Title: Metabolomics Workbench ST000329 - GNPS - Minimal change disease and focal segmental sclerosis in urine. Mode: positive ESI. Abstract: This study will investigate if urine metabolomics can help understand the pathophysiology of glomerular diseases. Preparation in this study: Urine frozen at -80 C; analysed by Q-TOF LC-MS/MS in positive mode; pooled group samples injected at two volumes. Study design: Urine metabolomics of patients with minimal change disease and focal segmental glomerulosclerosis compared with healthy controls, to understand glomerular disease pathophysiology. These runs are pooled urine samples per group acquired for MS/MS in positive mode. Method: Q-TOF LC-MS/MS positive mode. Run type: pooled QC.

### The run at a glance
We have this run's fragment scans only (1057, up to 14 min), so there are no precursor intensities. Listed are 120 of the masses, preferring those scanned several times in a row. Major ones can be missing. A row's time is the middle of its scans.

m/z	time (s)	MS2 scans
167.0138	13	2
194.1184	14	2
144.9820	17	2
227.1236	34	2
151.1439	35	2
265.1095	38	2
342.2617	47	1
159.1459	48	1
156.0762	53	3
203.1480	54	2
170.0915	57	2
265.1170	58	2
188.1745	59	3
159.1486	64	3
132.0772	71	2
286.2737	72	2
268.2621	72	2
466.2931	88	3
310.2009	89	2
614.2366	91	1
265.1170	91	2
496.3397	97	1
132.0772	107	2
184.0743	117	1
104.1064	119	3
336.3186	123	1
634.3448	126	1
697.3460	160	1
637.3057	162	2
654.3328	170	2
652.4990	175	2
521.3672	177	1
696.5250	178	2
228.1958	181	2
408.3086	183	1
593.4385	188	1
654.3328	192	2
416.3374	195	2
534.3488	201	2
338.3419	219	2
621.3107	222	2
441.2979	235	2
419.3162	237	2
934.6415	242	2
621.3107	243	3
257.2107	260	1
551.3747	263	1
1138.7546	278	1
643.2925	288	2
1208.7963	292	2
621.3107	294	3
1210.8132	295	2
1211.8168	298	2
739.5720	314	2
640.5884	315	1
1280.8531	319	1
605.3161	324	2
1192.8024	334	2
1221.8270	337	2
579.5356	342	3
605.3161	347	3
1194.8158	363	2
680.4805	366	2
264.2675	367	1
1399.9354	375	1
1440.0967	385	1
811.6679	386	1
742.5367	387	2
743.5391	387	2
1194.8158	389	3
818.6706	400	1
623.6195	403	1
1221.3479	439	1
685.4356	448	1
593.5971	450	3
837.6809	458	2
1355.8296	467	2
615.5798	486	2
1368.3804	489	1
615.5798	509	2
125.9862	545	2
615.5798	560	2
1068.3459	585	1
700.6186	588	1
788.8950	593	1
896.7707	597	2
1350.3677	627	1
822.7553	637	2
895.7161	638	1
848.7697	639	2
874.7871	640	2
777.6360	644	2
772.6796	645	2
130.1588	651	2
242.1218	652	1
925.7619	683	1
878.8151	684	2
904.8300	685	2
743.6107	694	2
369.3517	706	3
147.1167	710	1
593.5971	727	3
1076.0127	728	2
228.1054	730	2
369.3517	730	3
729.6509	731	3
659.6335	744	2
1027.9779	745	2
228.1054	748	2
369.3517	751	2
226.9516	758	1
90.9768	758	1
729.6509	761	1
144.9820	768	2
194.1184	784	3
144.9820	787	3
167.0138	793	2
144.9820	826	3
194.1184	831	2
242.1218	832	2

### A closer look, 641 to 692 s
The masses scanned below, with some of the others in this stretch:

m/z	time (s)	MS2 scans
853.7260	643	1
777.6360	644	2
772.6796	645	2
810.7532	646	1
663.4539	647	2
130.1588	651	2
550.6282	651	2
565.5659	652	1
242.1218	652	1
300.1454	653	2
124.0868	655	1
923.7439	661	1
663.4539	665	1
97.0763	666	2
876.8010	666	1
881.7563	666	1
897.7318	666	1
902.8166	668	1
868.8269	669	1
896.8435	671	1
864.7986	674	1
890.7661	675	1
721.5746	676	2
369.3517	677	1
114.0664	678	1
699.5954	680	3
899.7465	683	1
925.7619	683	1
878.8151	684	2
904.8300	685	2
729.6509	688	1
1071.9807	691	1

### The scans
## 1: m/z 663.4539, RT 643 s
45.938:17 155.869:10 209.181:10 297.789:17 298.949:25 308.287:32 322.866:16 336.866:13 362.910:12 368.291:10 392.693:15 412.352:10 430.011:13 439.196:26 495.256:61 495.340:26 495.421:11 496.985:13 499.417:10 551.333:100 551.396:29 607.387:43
Ion formula C42H64O4P+; adduct and structure open. Some main peaks are unassigned, so the spectrum may be mixed.

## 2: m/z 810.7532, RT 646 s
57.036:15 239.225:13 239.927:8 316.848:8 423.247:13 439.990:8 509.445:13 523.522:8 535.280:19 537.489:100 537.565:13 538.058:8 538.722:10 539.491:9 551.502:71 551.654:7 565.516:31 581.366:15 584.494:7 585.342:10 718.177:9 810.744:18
Level 3: TG 47:0 | C50H96O6 | [M+NH4]+.
Fragment ions: 810.744: C50H100NO6+ (precursor) | 565.516: C36H69O4+ | 551.502: C35H67O4+ | 537.489: C34H65O4+

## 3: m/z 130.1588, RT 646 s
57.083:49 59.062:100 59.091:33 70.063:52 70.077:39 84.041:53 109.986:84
Ion formula C8H20N+; adduct and structure open. Some main peaks are unassigned, so the spectrum may be mixed.

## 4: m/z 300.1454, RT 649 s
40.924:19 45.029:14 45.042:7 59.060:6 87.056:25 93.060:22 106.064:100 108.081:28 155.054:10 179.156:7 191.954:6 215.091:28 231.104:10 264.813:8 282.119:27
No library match. Candidate ion formulas, none certain: C15H18N5O2+ 0.23. Low-mass fragments fit 108.081 C7H10N+, 87.056 C3H7N2O+, 59.060 C2H7N2+.

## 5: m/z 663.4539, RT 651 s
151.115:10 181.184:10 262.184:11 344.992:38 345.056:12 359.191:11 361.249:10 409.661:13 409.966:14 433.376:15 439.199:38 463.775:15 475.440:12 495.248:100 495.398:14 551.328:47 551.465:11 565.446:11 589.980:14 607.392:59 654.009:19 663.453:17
Tentative composition C42H64O4P+.

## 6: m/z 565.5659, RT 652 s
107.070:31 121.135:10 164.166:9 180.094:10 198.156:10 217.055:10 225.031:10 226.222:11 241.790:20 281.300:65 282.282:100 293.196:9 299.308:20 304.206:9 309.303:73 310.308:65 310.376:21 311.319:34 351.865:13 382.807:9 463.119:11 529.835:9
Tentative composition C36H73N2O2+. Some main peaks are unassigned, so the spectrum may be mixed.

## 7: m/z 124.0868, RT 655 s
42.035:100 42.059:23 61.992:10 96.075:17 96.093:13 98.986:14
Likely formula C6H9N3 ([M+H]+, ion C6H10N3+).
Possible structures for C6H9N3 [M+H]+ (probability): benzene-1,3,5-triamine, Nc1cc(N)cc(N)c1, p=35% | benzene-1,2,4-triamine, Nc1ccc(N)c(N)c1, p=4% | 3,3'-Iminobispropanenitrile, N#CCCNCCC#N, p=3% | not listed, p=58%
Fragment ions: 42.035: C2H4N+ (loss of C4H6N2)

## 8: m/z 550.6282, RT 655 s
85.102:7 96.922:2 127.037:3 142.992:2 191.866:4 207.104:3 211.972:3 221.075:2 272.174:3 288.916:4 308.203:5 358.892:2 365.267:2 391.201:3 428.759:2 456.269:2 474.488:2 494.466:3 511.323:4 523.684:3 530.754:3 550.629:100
Tentative composition C38H80N+.

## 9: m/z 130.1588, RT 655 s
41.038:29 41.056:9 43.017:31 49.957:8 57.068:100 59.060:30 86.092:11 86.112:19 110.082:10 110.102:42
Ion formula C8H20N+; adduct and structure open. Some main peaks are unassigned, so the spectrum may be mixed.

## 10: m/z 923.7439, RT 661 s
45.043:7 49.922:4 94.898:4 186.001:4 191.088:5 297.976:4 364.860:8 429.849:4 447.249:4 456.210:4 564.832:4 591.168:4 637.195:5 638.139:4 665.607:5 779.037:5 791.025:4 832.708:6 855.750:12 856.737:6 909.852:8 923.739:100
Tentative composition C57H104KO6+. This ion alone may not settle the call.

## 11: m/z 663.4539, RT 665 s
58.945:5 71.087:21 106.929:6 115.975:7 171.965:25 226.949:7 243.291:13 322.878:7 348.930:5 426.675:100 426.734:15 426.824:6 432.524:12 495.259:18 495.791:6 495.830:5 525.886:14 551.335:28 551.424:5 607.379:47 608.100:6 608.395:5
Tentative composition C42H64O4P+. Some main peaks are unassigned, so the spectrum may be mixed.

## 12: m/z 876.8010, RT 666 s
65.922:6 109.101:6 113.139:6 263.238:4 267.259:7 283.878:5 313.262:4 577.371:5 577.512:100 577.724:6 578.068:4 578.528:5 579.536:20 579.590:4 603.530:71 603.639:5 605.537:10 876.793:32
triacylglycerol; TG 52:2; C55H102O6; [M+NH4]+.
Fragment ions: 876.793: C55H106NO6+ (precursor) | 603.639: C42H83O+ | 603.530: C39H71O4+ | 579.536: C37H71O4+ | 109.101: C8H13+

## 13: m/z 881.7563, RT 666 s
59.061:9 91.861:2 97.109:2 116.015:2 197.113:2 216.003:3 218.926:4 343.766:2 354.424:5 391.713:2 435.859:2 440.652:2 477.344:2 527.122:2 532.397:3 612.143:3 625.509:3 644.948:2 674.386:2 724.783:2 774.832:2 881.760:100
Elutes with scan 12, and the two masses fit one molecule, C55H102O6, as [M+NH4]+ there and [M+Na]+ here. From this scan alone: Tentative composition C57H101O6+.

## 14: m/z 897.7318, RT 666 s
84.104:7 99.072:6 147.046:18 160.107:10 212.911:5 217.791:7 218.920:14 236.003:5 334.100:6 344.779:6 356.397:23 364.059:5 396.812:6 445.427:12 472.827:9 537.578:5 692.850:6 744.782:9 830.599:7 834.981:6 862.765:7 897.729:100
Elutes with scan 12, and together they fit one molecule, C55H102O6, as [M+NH4]+ there and [M+K]+ here. So this ion is probably C55H102KO6+.

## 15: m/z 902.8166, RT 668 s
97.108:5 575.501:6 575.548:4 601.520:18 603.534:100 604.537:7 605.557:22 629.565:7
triacylglycerol; TG 54:3; C57H104O6; [M+NH4]+. Only the total of carbons and double bonds is known.
Fragment ions: 629.565: C38H77O6+ | 603.534: C39H71O4+ | 601.520: C39H69O4+ | 575.501: C37H67O4+

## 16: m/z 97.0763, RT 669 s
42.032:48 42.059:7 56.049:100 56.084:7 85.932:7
Tentative composition C5H9N2+. This scan alone may not settle the call.
Fragment ions: 56.049: C3H6N+ (loss of C2H3N)

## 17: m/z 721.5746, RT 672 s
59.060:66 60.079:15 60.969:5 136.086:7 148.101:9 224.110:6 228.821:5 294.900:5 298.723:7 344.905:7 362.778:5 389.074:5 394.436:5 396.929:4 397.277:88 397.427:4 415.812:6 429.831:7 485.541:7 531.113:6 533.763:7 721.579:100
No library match. Formula: undetermined. Low-mass fragments fit 60.079 C3H10N+, 59.060 C2H7N2+.

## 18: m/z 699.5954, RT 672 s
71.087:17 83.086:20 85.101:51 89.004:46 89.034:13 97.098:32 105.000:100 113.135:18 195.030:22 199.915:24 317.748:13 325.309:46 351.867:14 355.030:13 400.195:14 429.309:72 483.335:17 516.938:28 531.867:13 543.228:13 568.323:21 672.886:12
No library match. Formula: undetermined. Low-mass fragments fit 85.101 C6H13+, 83.086 C6H11+.

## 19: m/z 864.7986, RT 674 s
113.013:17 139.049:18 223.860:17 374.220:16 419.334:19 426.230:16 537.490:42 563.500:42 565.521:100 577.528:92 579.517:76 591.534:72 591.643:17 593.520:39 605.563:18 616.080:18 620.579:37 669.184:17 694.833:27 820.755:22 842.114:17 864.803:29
Ion formula C54H106NO6+; adduct and structure open.

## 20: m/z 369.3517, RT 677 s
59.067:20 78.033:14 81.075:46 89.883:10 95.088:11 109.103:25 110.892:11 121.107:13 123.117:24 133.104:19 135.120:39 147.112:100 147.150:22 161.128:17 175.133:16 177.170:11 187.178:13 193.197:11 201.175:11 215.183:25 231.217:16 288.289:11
Tentative composition C27H45+. This scan alone may not settle the call. Some main peaks are unassigned, so the spectrum may be mixed.

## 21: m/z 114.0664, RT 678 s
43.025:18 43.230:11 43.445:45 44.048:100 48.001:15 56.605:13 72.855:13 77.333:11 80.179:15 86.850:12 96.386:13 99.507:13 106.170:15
Tentative composition C4H8N3O+. Some main peaks are unassigned, so the spectrum may be mixed.

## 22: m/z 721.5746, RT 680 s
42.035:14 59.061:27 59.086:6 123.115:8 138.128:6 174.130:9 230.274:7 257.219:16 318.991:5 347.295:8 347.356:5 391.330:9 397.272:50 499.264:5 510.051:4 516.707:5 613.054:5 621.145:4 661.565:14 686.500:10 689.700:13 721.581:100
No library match. Formula: undetermined. Low-mass fragments fit 138.128 C9H16N+, 59.086 C4H11+, 59.061 C2H7N2+, 42.035 C2H4N+.

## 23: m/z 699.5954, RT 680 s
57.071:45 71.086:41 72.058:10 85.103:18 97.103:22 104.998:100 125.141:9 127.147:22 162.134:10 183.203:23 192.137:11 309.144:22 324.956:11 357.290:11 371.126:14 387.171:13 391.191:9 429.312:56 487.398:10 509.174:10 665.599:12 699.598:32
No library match. Formula: undetermined. Low-mass fragments fit 127.147 C9H19+, 71.086 C5H11+.

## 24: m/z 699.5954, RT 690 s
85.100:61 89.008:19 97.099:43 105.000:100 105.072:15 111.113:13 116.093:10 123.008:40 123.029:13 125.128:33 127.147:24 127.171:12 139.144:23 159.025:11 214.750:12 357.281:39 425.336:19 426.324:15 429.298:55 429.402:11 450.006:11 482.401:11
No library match. Formula: undetermined. Low-mass fragments fit 127.147 C9H19+, 85.100 C6H13+.

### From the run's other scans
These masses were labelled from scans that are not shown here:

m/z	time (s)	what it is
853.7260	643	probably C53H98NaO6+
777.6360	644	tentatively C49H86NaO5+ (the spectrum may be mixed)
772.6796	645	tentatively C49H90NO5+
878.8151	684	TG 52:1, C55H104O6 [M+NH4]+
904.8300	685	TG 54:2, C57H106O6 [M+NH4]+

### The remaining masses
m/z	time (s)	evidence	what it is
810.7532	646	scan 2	TG 47:0, C50H96O6 [M+NH4]+
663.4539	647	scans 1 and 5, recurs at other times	probably C42H64O4P+ (the spectrum may be mixed) (perhaps background, or a peak's tail)
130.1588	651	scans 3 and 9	probably C8H20N+ (the spectrum may be mixed)
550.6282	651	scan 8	tentatively C38H80N+
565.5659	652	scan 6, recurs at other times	tentatively C36H73N2O2+ (the spectrum may be mixed) (perhaps background, or a peak's tail)
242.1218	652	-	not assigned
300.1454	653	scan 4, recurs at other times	not assigned (perhaps background, or a peak's tail)
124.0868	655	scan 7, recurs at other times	probably C6H9N3 [M+H]+ (perhaps background, or a peak's tail)
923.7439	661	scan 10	tentatively C57H104KO6+
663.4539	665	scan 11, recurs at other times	tentatively C42H64O4P+ (the spectrum may be mixed) (perhaps background, or a peak's tail)
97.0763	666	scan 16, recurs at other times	tentatively C5H9N2+ (perhaps background, or a peak's tail)
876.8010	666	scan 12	TG 52:2, C55H102O6 [M+NH4]+
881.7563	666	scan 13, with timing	tentatively C57H101O6+, though it may just be [M+Na]+ of the molecule that gives 876.8010 (TG 52:2)
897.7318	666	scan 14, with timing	probably [M+K]+ of the molecule that gives 876.8010 (TG 52:2)
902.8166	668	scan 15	TG 54:3, C57H104O6 [M+NH4]+
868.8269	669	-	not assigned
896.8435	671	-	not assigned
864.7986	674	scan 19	probably C54H106NO6+
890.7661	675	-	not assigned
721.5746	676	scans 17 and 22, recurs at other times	not assigned (perhaps background, or a peak's tail)
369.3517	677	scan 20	tentatively C27H45+ (the spectrum may be mixed)
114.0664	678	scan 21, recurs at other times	tentatively C4H8N3O+ (the spectrum may be mixed) (perhaps background, or a peak's tail)
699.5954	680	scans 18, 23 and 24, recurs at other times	not assigned (perhaps background, or a peak's tail)
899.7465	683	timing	probably [M+K]+ of the molecule that gives 878.8151 (TG 52:1)
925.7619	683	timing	probably [M+K]+ of the molecule that gives 904.8300 (TG 54:2)
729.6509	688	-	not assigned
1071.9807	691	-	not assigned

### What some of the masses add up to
- At 666 s, 2 masses probably come from one molecule, TG 52:2 (C55H102O6): 876.8010 [M+NH4]+ and 897.7318 [M+K]+.
- At 684 s, 2 masses probably come from one molecule, TG 52:1 (C55H104O6): 878.8151 [M+NH4]+ and 899.7465 [M+K]+.
- At 685 s, 2 masses probably come from one molecule, TG 54:2 (C57H106O6): 904.8300 [M+NH4]+ and 925.7619 [M+K]+.